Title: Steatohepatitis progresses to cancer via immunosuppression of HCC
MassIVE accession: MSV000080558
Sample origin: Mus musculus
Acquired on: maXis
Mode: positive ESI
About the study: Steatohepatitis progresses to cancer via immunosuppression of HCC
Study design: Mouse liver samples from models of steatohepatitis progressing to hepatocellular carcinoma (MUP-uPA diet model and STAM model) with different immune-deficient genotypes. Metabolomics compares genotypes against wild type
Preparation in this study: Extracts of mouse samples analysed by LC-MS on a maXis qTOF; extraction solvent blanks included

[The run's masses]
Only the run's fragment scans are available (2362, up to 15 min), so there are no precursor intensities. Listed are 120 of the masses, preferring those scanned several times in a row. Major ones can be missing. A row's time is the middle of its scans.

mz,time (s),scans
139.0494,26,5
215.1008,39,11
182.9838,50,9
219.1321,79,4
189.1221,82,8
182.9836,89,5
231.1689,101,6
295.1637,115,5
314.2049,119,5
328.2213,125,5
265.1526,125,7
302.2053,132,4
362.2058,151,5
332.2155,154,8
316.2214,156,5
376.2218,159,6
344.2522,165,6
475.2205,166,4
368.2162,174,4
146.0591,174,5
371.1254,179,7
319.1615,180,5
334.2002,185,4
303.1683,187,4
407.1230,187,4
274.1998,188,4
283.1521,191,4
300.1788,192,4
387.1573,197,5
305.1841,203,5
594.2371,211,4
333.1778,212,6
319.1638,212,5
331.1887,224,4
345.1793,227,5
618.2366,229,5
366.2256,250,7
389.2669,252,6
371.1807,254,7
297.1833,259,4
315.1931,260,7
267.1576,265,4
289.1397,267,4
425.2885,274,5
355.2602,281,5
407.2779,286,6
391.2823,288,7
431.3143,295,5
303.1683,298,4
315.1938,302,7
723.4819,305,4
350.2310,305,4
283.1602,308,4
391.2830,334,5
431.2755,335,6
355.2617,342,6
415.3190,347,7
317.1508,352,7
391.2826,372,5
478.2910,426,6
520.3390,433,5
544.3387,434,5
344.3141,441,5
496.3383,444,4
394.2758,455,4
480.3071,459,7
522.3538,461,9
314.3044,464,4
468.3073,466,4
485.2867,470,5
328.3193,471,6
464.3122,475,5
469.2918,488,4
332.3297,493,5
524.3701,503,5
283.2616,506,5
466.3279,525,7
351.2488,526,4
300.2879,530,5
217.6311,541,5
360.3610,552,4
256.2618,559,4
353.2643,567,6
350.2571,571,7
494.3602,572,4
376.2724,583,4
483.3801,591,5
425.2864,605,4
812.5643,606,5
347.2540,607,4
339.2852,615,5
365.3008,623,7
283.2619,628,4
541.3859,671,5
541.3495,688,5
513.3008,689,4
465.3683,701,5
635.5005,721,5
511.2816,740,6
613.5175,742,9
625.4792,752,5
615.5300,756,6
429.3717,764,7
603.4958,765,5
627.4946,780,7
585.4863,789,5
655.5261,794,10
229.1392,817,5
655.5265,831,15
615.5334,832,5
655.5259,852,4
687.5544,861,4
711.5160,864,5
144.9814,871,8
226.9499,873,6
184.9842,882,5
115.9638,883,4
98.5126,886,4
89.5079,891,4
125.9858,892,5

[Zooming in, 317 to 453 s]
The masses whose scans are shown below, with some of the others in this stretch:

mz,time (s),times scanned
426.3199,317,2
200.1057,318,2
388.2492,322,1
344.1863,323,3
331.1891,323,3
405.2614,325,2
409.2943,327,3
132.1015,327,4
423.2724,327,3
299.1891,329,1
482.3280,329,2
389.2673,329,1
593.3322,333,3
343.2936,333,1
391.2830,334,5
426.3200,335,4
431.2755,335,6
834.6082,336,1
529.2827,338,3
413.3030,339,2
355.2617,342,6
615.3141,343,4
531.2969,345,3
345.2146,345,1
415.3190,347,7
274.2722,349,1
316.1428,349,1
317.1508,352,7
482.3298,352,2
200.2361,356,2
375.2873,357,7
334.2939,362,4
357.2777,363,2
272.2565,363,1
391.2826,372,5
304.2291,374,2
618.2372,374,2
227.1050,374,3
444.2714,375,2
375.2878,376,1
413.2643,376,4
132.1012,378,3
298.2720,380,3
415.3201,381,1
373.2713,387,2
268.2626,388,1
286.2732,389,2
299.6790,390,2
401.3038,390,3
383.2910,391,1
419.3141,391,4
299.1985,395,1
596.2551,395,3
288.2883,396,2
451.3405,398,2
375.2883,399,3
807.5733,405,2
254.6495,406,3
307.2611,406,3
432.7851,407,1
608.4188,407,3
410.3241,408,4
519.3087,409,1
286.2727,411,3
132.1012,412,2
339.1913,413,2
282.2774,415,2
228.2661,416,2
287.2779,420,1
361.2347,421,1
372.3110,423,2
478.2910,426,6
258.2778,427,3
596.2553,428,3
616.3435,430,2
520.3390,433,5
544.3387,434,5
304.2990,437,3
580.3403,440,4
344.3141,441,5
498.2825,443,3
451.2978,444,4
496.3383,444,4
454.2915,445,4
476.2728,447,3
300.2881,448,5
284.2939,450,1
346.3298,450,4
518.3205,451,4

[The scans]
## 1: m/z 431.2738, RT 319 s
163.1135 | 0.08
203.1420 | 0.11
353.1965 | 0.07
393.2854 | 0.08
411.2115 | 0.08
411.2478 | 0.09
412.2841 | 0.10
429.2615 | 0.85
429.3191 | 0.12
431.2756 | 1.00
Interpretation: The ion is C24H40NaO5+. This scan alone may not settle the call.

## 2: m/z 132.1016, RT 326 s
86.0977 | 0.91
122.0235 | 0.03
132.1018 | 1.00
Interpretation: C6H14NO2+; most likely C6H13NO2 as [M+H]+. No structure assigned. Confidence 0.99. Class: Carboxylic acids and derivatives.
Assigned peaks: m/z 132.1018 C6H14NO2+ (precursor); m/z 86.0977 C5H12N+ (CH2O2 lost)
Structure candidates for C6H13NO2 [M+H]+, most likely first: Leucine, CC(C)CC(N)C(=O)O (0.14); Isoleucine, CCC(C)C(N)C(=O)O (0.06); not listed (0.80)

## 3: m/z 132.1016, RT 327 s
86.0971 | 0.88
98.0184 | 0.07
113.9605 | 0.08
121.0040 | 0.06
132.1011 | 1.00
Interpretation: C6H14NO2+; most likely C6H13NO2 as [M+H]+. No structure assigned. Confidence 0.94. Class: Carboxylic acids and derivatives.
Assigned peaks: m/z 132.1011 C6H14NO2+ (precursor); m/z 86.0971 C5H12N+ (CH2O2 lost)

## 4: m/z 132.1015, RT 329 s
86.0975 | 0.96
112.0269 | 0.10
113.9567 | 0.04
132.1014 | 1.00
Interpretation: C6H14NO2+; most likely C6H13NO2 as [M+H]+. No structure assigned. Confidence 0.92. Class: Carboxylic acids and derivatives.
Assigned peaks: m/z 132.1014 C6H14NO2+ (precursor); m/z 86.0975 C5H12N+ (CH2O2 lost)

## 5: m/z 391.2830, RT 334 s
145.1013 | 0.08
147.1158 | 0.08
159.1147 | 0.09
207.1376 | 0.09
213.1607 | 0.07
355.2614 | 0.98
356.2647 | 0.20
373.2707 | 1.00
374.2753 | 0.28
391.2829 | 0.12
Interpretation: Level 3: C24H40O5 | [M+H-H2O]+ | cholic acid or isomer | C(C)(CCC(=O)O)C1CCC2C3C(O)CC4CC(O)CCC4(C)C3CC(O)C12C. Compound class: Lipids and lipid-like molecules / Steroids and steroid derivatives.
Assigned peaks: m/z 391.2829 C24H39O4+ (precursor); m/z 373.2707 C24H37O3+ (H2O lost); m/z 355.2614 C24H35O2+ (2 H2O lost); m/z 207.1376 C13H19O2+; m/z 147.1158 C11H15+; m/z 145.1013 C11H13+

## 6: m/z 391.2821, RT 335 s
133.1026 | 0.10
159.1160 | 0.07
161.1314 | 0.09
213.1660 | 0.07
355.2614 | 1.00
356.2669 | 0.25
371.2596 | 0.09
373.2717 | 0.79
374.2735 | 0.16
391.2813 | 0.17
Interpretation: The ion is C24H39O4+. Confidence 1.00.
Assigned peaks: m/z 391.2813 C24H39O4+ (precursor); m/z 373.2717 C24H37O3+ (H2O lost); m/z 355.2614 C24H35O2+ (2 H2O lost); m/z 161.1314 C12H17+; m/z 159.1160 C12H15+; m/z 133.1026 C10H13+

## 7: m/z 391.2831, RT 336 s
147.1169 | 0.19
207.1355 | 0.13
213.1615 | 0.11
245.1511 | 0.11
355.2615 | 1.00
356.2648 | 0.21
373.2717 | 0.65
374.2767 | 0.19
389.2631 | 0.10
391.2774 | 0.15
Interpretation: The ion is C24H39O4+. May be an in-source fragment. Confidence 1.00.
Assigned peaks: m/z 373.2717 C24H37O3+ (H2O lost); m/z 355.2615 C24H35O2+ (2 H2O lost); m/z 245.1511 C16H21O2+; m/z 213.1615 C16H21+; m/z 147.1169 C11H15+

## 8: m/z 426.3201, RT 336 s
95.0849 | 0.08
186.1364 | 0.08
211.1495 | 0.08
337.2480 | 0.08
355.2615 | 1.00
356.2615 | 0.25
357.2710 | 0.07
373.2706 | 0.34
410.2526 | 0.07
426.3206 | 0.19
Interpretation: Elutes with scan 5, and the two masses fit one molecule, C24H40O5, as [M+H-H2O]+ there and [M+NH4]+ here. That would make the ion C24H44NO5+.
Assigned peaks: m/z 426.3206 C24H44NO5+ (precursor); m/z 373.2706 C24H37O3+ (2 H2O + NH3 lost); m/z 356.2615 C23H34NO2+; m/z 355.2615 C24H35O2+; m/z 211.1495 C16H19+; m/z 95.0849 C7H11+

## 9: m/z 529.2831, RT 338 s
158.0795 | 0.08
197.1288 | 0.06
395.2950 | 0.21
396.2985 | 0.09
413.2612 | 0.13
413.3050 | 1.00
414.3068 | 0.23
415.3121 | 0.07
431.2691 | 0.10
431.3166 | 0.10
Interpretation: The ion is C27H45O8S+. Confidence 0.91. Class: Steroids and steroid derivatives.
Assigned peaks: m/z 431.3166 C27H43O4+ (H2O4S lost); m/z 413.3050 C24H45O3S+; m/z 395.2950 C24H43O2S+

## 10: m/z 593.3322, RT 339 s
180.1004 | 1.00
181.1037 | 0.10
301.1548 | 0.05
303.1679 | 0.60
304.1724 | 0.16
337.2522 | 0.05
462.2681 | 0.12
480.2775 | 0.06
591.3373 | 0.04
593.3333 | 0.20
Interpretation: C33H45N4O6+; most likely C33H44N4O6 as [M+H]+. No structure assigned. Confidence 0.94. Class: Tetrapyrroles and derivatives.
Assigned peaks: m/z 593.3333 C33H45N4O6+ (precursor); m/z 337.2522 C24H33O+; m/z 301.1548 C17H21N2O3+
Structure candidates for C33H44N4O6 [M+H]+, most likely first: Urobilinogen, CCC1=C(C)C(Cc2[nH]c(Cc3[nH]c(CC4NC(=O)C(C)=C4CC)c(C)c3CCC(=O)O)c(CCC(=O)O)c2C)NC1=O (0.47); CCC1=C(C)C(Cc2[nH]c(Cc3[nH]c(CC4NC(=O)C(CC)=C4C)c(C)c3CCC(=O)O)c(CCC(=O)O)c2C)NC1=O (0.14); not listed (0.39)

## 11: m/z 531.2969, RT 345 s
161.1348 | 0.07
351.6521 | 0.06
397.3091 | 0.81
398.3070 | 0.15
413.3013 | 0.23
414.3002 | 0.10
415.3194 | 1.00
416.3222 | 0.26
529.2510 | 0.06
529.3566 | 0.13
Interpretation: The ion is C27H47O8S+. Confidence 0.98. Class: Steroids and steroid derivatives.
Assigned peaks: m/z 415.3194 C24H47O3S+; m/z 397.3091 C24H45O2S+; m/z 161.1348 C9H21S+
Structure candidates, most likely first: 5beta-scymnol sulfate, CC(CCC(O)C(CO)COS(=O)(=O)O)C1CCC2C3C(O)CC4CC(O)CCC4(C)C3CC(O)C12C as [M+H-H2O]+ (0.19); CC(CCCC(C)C1CCC2C3C(O)CC4CC(OS(=O)(=O)O)CCC4(C)C3CC(O)C12C)C(=O)O as [M+H]+ (in silico) (0.03); not listed (0.78)

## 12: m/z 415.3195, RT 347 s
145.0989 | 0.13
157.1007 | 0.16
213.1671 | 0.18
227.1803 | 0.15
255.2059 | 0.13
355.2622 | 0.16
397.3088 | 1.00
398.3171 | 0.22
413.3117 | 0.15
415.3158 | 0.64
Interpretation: The ion is C27H43O3+. Confidence 0.99. Class: Steroids and steroid derivatives.
Assigned peaks: m/z 397.3088 C27H41O2+ (H2O lost); m/z 355.2622 C24H35O2+ (C3H8O lost); m/z 227.1803 C17H23+; m/z 157.1007 C12H13+

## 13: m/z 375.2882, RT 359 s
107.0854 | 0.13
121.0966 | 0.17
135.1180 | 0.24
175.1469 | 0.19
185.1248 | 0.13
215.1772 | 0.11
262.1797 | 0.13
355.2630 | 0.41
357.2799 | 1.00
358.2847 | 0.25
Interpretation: The ion is C24H39O3+. Confidence 0.99.
Assigned peaks: m/z 357.2799 C24H37O2+ (H2O lost); m/z 215.1772 C16H23+; m/z 175.1469 C13H19+; m/z 135.1180 C10H15+; m/z 107.0854 C8H11+

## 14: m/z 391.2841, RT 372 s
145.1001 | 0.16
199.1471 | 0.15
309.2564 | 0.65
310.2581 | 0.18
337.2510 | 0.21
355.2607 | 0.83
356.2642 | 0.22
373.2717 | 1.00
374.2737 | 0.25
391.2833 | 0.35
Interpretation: Level 3: C24H38O4 | [M+H]+ | 12-Ketolithocholic acid or isomer | CC(CCC(=O)O)C1CCC2C3CCC4CC(O)CCC4(C)C3CC(=O)C12C. Belongs to Lipids and lipid-like molecules / Steroids and steroid derivatives.
Assigned peaks: m/z 391.2833 C24H39O4+ (precursor); m/z 373.2717 C24H37O3+ (H2O lost); m/z 355.2607 C24H35O2+ (2 H2O lost); m/z 337.2510 C24H33O+ (3 H2O lost); m/z 309.2564 C23H33+; m/z 199.1471 C15H19+; m/z 145.1001 C11H13+

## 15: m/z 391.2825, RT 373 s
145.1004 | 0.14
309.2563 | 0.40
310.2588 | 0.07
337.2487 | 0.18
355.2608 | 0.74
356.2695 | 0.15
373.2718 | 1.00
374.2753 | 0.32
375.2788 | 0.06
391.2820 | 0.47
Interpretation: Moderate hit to 12-Ketolithocholic acid, CC(CCC(=O)O)C1CCC2C3CCC4CC(O)CCC4(C)C3CC(=O)C12C; C24H38O4 as [M+H]+. The formula is firmer than the structure.
Assigned peaks: m/z 391.2820 C24H39O4+ (precursor); m/z 373.2718 C24H37O3+ (H2O lost); m/z 355.2608 C24H35O2+ (2 H2O lost); m/z 337.2487 C24H33O+ (3 H2O lost); m/z 309.2563 C23H33+; m/z 145.1004 C11H13+

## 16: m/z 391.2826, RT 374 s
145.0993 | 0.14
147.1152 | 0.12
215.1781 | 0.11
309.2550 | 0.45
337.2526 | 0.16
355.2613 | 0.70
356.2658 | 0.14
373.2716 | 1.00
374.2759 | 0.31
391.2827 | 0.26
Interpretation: Tentative: 12-Ketolithocholic acid (C24H38O4, [M+H]+), CC(CCC(=O)O)C1CCC2C3CCC4CC(O)CCC4(C)C3CC(=O)C12C, or a close isomer. The isomer 3a,7k-chenodeoxy-cholic-acid (CC(CCC(=O)O)C1CCC2C3C(=O)CC4CC(O)CCC4(C)C3CCC12C) fits about as well. Compound class: Steroids and steroid derivatives.
Assigned peaks: m/z 391.2827 C24H39O4+ (precursor); m/z 373.2716 C24H37O3+ (H2O lost); m/z 355.2613 C24H35O2+ (2 H2O lost); m/z 337.2526 C24H33O+ (3 H2O lost); m/z 309.2550 C23H33+; m/z 215.1781 C16H23+

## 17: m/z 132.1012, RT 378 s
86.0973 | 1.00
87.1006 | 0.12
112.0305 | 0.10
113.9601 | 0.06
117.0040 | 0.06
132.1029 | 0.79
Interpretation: C6H14NO2+; most likely C6H13NO2 as [M+H]+. No structure assigned. Confidence 0.99. Class: Carboxylic acids and derivatives.
Assigned peaks: m/z 132.1029 C6H14NO2+ (precursor); m/z 86.0973 C5H12N+ (CH2O2 lost)
Structure candidates for C6H13NO2 [M+H]+, most likely first: Leucine, CC(C)CC(N)C(=O)O (0.45); Isoleucine, CCC(C)C(N)C(=O)O (0.09); not listed (0.46)

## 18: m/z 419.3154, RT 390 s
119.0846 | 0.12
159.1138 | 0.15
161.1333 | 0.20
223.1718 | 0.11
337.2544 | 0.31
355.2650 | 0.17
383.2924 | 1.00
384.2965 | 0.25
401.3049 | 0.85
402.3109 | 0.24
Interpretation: C26H43O4+; most likely C26H42O4 as [M+H]+. No structure assigned. Confidence 0.88.
Assigned peaks: m/z 401.3049 C26H41O3+ (H2O lost); m/z 383.2924 C26H39O2+ (2 H2O lost); m/z 355.2650 C24H35O2+; m/z 337.2544 C24H33O+; m/z 161.1333 C12H17+; m/z 119.0846 C9H11+

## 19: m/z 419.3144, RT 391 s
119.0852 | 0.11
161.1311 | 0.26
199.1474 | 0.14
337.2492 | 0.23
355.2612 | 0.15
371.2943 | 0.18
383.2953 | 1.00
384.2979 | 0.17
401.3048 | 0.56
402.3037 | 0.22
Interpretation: The ion is C26H43O4+. Confidence 1.00. Class: Steroids and steroid derivatives.
Assigned peaks: m/z 401.3048 C26H41O3+ (H2O lost); m/z 383.2953 C26H39O2+ (2 H2O lost); m/z 371.2943 C25H39O2+ (CH4O2 lost); m/z 355.2612 C24H35O2+; m/z 337.2492 C24H33O+; m/z 199.1474 C15H19+; m/z 161.1311 C12H17+; m/z 119.0852 C9H11+

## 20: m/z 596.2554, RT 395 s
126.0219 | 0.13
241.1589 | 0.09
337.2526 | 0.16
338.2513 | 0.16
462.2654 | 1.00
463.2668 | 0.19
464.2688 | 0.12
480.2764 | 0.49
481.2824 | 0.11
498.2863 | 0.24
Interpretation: C26H46NO10S2+; most likely C26H45NO10S2 as [M+H]+. No structure assigned. Confidence 0.93. Class: Steroids and steroid derivatives.
Assigned peaks: m/z 498.2863 C26H44NO6S+ (H2O4S lost); m/z 241.1589 C17H21O+; m/z 126.0219 C2H8NO3S+
Structure candidates for C26H45NO10S2 [M+H]+, most likely first: 3-Sulfocholyltaurine, CC(CCC(=O)NCCS(=O)(=O)O)C1CCC2C3C(O)CC4CC(OS(=O)(=O)O)CCC4(C)C3CC(O)C12C (0.08); CC(CCC(=O)NCCS(=O)(=O)O)C1CCC2C3C(OS(=O)(=O)O)C(O)C4CC(O)CCC4(C)C3CCC12C (0.03); not listed (0.89)

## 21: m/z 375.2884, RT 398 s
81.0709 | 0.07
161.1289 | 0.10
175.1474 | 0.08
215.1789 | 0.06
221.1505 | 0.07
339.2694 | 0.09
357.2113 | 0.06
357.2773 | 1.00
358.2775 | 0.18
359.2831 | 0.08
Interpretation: The ion is C24H39O3+. Confidence 0.99. Class: Steroids and steroid derivatives.
Assigned peaks: m/z 357.2773 C24H37O2+ (H2O lost); m/z 339.2694 C24H35O+ (2 H2O lost); m/z 215.1789 C16H23+; m/z 175.1474 C13H19+; m/z 81.0709 C6H9+

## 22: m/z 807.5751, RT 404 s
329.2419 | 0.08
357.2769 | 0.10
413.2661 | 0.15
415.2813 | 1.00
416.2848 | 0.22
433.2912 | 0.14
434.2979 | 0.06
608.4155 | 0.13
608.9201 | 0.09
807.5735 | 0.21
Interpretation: The ion is C48H80NaO8+. Confidence 0.97. Class: Steroids and steroid derivatives.
Assigned peaks: m/z 807.5735 C48H80NaO8+ (precursor); m/z 329.2419 C20H34NaO2+

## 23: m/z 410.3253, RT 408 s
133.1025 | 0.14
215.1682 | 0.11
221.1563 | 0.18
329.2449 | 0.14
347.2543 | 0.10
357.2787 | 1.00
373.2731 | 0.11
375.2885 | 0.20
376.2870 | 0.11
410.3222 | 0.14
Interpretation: The ion is C24H44NO4+. Confidence 0.92.
Assigned peaks: m/z 410.3222 C24H44NO4+ (precursor); m/z 376.2870 C23H38NO3+; m/z 375.2885 C24H39O3+ (H2O + NH3 lost); m/z 357.2787 C24H37O2+ (2 H2O + NH3 lost); m/z 347.2543 C22H35O3+; m/z 329.2449 C22H33O2+; m/z 133.1025 C10H13+

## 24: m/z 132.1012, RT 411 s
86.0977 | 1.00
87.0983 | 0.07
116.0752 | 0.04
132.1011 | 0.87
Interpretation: C6H14NO2+; most likely C6H13NO2 as [M+H]+. No structure assigned. Confidence 0.99. Class: Carboxylic acids and derivatives.
Assigned peaks: m/z 132.1011 C6H14NO2+ (precursor); m/z 86.0977 C5H12N+ (CH2O2 lost)
Structure candidates for C6H13NO2 [M+H]+, most likely first: 2-(propylamino)propanoic acid, CCCNC(C)C(=O)O (0.07); Leucine, CC(C)CC(N)C(=O)O (0.07); not listed (0.86)

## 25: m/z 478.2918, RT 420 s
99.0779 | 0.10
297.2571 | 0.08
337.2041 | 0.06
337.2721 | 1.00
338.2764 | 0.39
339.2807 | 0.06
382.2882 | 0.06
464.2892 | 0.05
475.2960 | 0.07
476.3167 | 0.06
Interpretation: lysophosphatidylethanolamine; LPE 18:2; C23H44NO7P; [M+H]+. The chain is known only by its carbons and double bonds.
Assigned peaks: m/z 337.2721 C21H37O3+; m/z 297.2571 C22H33+

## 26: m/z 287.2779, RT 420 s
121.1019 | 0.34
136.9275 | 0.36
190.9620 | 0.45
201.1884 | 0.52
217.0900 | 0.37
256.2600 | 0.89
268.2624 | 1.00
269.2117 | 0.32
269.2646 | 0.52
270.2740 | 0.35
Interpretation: Unassigned.

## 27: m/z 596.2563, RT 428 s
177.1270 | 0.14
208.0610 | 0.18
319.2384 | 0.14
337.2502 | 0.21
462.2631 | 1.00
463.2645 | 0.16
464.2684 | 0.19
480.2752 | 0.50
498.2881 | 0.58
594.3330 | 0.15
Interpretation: C26H46NO10S2+; most likely C26H45NO10S2 as [M+H]+. No structure assigned. Confidence 0.92. Class: Steroids and steroid derivatives.
Assigned peaks: m/z 498.2881 C26H44NO6S+ (H2O4S lost); m/z 337.2502 C24H33O+; m/z 319.2384 C24H31+; m/z 208.0610 C10H10NO4+; m/z 177.1270 C12H17O+
Structure candidates for C26H45NO10S2 [M+H]+, most likely first: 3-Sulfocholyltaurine, CC(CCC(=O)NCCS(=O)(=O)O)C1CCC2C3C(O)CC4CC(OS(=O)(=O)O)CCC4(C)C3CC(O)C12C (0.16); CC(CCC(=O)NCCS(=O)(=O)O)C1CCC2C3C(OS(=O)(=O)O)CC4CC(O)CCC4(C)C3CC(O)C12C (0.06); not listed (0.78)

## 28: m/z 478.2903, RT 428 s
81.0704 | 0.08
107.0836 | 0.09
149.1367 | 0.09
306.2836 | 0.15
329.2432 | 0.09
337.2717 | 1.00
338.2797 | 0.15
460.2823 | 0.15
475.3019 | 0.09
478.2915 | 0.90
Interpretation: Level 3: LPE 18:2 | C23H44NO7P | [M+H]+. Double-bond position and branching are not determined.
Assigned peaks: m/z 478.2915 C23H45NO7P+ (precursor); m/z 460.2823 C23H43NO6P+ (H2O lost); m/z 338.2797 C17H41NO3P+; m/z 337.2717 C21H37O3+; m/z 81.0704 C6H9+

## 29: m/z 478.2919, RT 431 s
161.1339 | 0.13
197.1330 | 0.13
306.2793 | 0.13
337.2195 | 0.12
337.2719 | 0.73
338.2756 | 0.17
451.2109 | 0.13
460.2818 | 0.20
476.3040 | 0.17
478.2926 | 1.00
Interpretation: lysophosphatidylethanolamine; LPE 18:2; C23H44NO7P; [M+H]+.
Assigned peaks: m/z 478.2926 C23H45NO7P+ (precursor); m/z 460.2818 C23H43NO6P+ (H2O lost); m/z 337.2719 C21H37O3+; m/z 306.2793 C20H36NO+; m/z 197.1330 C15H17+; m/z 161.1339 C12H17+

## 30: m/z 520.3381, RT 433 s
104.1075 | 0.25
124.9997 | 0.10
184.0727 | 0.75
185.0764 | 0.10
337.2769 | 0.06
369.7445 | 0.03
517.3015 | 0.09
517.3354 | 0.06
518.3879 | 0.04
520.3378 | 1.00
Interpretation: [M+H]+ of LPC 18:2, C26H50NO7P (rule-based lipid annotation).
Assigned peaks: m/z 520.3378 C26H51NO7P+ (precursor); m/z 184.0727 C5H15NO4P+; m/z 124.9997 C2H6O4P+; m/z 104.1075 C5H14NO+

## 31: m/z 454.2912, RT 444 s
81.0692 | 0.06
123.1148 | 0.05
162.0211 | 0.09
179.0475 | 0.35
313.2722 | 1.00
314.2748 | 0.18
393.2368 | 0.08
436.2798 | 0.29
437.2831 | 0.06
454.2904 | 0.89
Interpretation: Lipid: LPE 16:0 (C21H44NO7P, [M+H]+).
Assigned peaks: m/z 454.2904 C21H45NO7P+ (precursor); m/z 436.2798 C21H43NO6P+ (H2O lost); m/z 393.2368 C19H38O6P+ (C2H7NO lost); m/z 313.2722 C19H37O3+; m/z 81.0692 C6H9+

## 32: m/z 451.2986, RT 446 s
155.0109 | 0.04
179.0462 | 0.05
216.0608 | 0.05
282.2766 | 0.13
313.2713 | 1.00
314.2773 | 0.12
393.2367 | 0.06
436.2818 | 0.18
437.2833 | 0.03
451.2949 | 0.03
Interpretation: Ion formula probably C25H43N2O3S+. This scan alone may not settle the call. Confidence 0.79.
Assigned peaks: m/z 451.2949 C25H43N2O3S+ (precursor); m/z 313.2713 C19H37O3+; m/z 282.2766 C18H36NO+; m/z 179.0462 C8H7N2O3+
Structure candidates for C25H42N2O3S [M+H]+, most likely first: S-[(2E,6E,10E)-geranylgeranyl]-cysteinylglycine, CC(C)=CCCC(C)=CCCC(C)=CCCC(C)=CCSCC(N)C(=O)NCC(=O)O (0.27); not listed (0.73)

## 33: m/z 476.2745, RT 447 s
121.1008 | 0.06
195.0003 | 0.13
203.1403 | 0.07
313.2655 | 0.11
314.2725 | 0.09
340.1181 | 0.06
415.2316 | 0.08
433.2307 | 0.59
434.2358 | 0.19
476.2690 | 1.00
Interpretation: Elutes with scan 31, and the two masses fit one molecule, C21H44NO7P, as [M+H]+ there and [M+Na]+ here. Probably LPE 16:0, C21H44NO7P, as [M+Na]+. Confidence 0.79.
Assigned peaks: m/z 476.2690 C21H44NNaO7P+ (precursor); m/z 433.2307 C19H39NaO7P+ (C2H5N lost); m/z 121.1008 C9H13+

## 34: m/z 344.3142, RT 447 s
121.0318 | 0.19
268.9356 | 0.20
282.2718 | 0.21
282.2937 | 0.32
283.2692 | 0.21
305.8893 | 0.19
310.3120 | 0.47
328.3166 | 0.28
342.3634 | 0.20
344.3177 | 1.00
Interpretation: Ion formula probably C20H42NO3+. This scan alone may not settle the call. Much of the strong signal is not assigned to this ion.

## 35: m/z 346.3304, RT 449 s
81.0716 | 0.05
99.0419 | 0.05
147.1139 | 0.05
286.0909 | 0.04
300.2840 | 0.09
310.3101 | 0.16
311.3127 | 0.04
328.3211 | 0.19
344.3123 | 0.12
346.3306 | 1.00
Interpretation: Ion formula probably C20H44NO3+.

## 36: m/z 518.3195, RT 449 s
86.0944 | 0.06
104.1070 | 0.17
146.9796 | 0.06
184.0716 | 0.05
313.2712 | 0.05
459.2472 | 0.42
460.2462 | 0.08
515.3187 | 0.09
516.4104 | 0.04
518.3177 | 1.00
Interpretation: Probably LPC 16:0, C24H50NO7P, as [M+Na]+. Confidence 0.81.
Assigned peaks: m/z 518.3177 C24H50NNaO7P+ (precursor); m/z 460.2462 C20H40NNaO7P+ (C4H10 lost); m/z 459.2472 C21H41NaO7P+ (C3H9N lost); m/z 313.2712 C19H37O3+; m/z 104.1070 C5H14NO+

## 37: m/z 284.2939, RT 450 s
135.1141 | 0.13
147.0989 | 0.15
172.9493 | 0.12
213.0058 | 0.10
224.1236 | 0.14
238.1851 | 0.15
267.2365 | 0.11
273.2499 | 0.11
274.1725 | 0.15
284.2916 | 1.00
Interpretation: Ion formula probably C18H38NO+. This scan alone may not settle the call.

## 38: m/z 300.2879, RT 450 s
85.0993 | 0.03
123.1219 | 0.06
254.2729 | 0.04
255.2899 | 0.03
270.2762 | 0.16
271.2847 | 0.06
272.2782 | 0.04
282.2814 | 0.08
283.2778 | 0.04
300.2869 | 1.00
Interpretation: Ion formula probably C18H38NO2+.

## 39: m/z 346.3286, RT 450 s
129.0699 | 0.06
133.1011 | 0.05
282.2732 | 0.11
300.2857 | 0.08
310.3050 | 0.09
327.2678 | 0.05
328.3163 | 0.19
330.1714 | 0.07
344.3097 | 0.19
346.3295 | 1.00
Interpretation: Ion formula probably C20H44NO3+. This scan alone may not settle the call.

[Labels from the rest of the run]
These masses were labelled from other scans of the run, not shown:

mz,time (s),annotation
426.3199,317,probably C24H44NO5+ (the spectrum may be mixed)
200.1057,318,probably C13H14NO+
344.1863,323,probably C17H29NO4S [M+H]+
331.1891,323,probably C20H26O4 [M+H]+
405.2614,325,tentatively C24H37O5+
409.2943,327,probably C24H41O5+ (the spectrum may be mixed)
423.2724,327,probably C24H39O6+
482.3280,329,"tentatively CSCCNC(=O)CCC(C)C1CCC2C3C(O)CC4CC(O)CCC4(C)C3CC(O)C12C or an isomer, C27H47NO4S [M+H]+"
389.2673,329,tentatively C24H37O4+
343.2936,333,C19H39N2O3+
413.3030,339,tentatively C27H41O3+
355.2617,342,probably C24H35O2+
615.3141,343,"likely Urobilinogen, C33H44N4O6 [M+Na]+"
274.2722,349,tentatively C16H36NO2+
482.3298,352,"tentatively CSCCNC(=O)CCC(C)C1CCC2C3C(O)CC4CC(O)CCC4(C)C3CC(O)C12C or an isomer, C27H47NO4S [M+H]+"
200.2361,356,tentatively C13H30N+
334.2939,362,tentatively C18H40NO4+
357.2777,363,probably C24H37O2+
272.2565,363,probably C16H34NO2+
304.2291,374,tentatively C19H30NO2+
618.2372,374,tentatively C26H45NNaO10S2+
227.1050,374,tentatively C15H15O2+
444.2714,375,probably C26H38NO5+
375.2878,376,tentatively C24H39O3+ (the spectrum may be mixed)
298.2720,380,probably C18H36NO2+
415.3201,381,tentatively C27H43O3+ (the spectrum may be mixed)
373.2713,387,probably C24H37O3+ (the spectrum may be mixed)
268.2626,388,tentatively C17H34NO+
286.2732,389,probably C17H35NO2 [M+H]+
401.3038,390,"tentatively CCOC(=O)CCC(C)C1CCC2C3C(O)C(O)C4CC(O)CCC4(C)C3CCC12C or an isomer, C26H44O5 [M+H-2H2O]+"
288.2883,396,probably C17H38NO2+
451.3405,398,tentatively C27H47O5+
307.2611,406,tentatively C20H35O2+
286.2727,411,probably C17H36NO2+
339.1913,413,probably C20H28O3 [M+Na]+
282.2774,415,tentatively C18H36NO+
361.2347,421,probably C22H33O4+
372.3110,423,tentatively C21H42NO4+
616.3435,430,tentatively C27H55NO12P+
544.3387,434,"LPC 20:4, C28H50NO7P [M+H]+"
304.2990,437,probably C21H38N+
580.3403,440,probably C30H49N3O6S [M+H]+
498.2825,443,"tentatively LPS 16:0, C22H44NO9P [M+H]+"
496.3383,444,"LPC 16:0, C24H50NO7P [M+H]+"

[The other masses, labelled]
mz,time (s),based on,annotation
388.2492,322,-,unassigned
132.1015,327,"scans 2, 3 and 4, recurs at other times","probably C6H13NO2 [M+H]+ (perhaps background, or a peak's tail)"
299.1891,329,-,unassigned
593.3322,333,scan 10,probably C33H44N4O6 [M+H]+
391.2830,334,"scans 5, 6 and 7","tentatively cholic acid or an isomer, C24H40O5 [M+H-H2O]+"
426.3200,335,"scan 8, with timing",probably [M+NH4]+ of the molecule that gives 391.2830 (tentatively cholic acid or an isomer)
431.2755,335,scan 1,probably C24H40NaO5+
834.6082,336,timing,probably [2M+NH4]+ of the molecule that gives 391.2830 (tentatively cholic acid or an isomer)
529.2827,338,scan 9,C27H45O8S+
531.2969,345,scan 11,C27H47O8S+
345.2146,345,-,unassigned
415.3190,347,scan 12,C27H43O3+
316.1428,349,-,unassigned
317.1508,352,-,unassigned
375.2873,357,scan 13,C24H39O3+
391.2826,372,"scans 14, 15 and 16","tentatively 12-Ketolithocholic acid or an isomer, C24H38O4 [M+H]+"
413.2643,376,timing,probably [M+Na]+ of the molecule that gives 391.2826 (tentatively 12-Ketolithocholic acid or an isomer)
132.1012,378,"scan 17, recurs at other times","probably C6H13NO2 [M+H]+ (perhaps background, or a peak's tail)"
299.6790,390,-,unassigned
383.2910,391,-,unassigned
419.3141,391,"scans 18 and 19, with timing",probably [M+H-H2O]+ of the molecule that gives 401.3038 (C26H44O5)
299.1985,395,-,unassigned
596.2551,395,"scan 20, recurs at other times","probably C26H45NO10S2 [M+H]+ (perhaps background, or a peak's tail)"
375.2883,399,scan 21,C24H39O3+
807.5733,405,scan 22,C48H80NaO8+
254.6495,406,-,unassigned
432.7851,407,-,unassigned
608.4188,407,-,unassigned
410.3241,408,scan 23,C24H44NO4+
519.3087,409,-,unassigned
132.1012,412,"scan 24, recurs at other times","probably C6H13NO2 [M+H]+ (perhaps background, or a peak's tail)"
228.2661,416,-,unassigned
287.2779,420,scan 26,unassigned
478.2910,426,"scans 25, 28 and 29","LPE 18:2, C23H44NO7P [M+H]+"
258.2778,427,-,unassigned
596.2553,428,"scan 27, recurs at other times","probably C26H45NO10S2 [M+H]+ (perhaps background, or a peak's tail)"
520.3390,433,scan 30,"LPC 18:2, C26H50NO7P [M+H]+"
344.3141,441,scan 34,tentatively C20H42NO3+ (the spectrum may be mixed)
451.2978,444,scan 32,tentatively C25H43N2O3S+
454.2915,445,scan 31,"LPE 16:0, C21H44NO7P [M+H]+"
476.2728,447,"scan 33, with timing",probably [M+Na]+ of the molecule that gives 454.2915 (LPE 16:0)
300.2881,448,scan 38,tentatively C18H38NO2+
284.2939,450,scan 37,tentatively C18H38NO+
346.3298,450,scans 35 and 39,tentatively C20H44NO3+
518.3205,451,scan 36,"likely LPC 16:0, C24H50NO7P [M+Na]+"

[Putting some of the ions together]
- At 334 s, 3 masses probably come from one molecule, tentatively cholic acid or an isomer (C24H40O5): 391.2830 [M+H-H2O]+, 426.3200 [M+NH4]+ and 834.6082 [2M+NH4]+.
- At 372 s, 2 masses probably come from one molecule, tentatively 12-Ketolithocholic acid or an isomer (C24H38O4): 391.2826 [M+H]+ and 413.2643 [M+Na]+.
- At 390 s, 2 masses probably come from one molecule, tentatively CCOC(=O)CCC(C)C1CCC2C3C(O)C(O)C4CC(O)CCC4(C)C3CCC12C or an isomer (C26H44O5): 401.3038 [M+H-2H2O]+ and 419.3141 [M+H-H2O]+.
- At 445 s, 2 masses probably come from one molecule, LPE 16:0 (C21H44NO7P): 454.2915 [M+H]+ and 476.2728 [M+Na]+.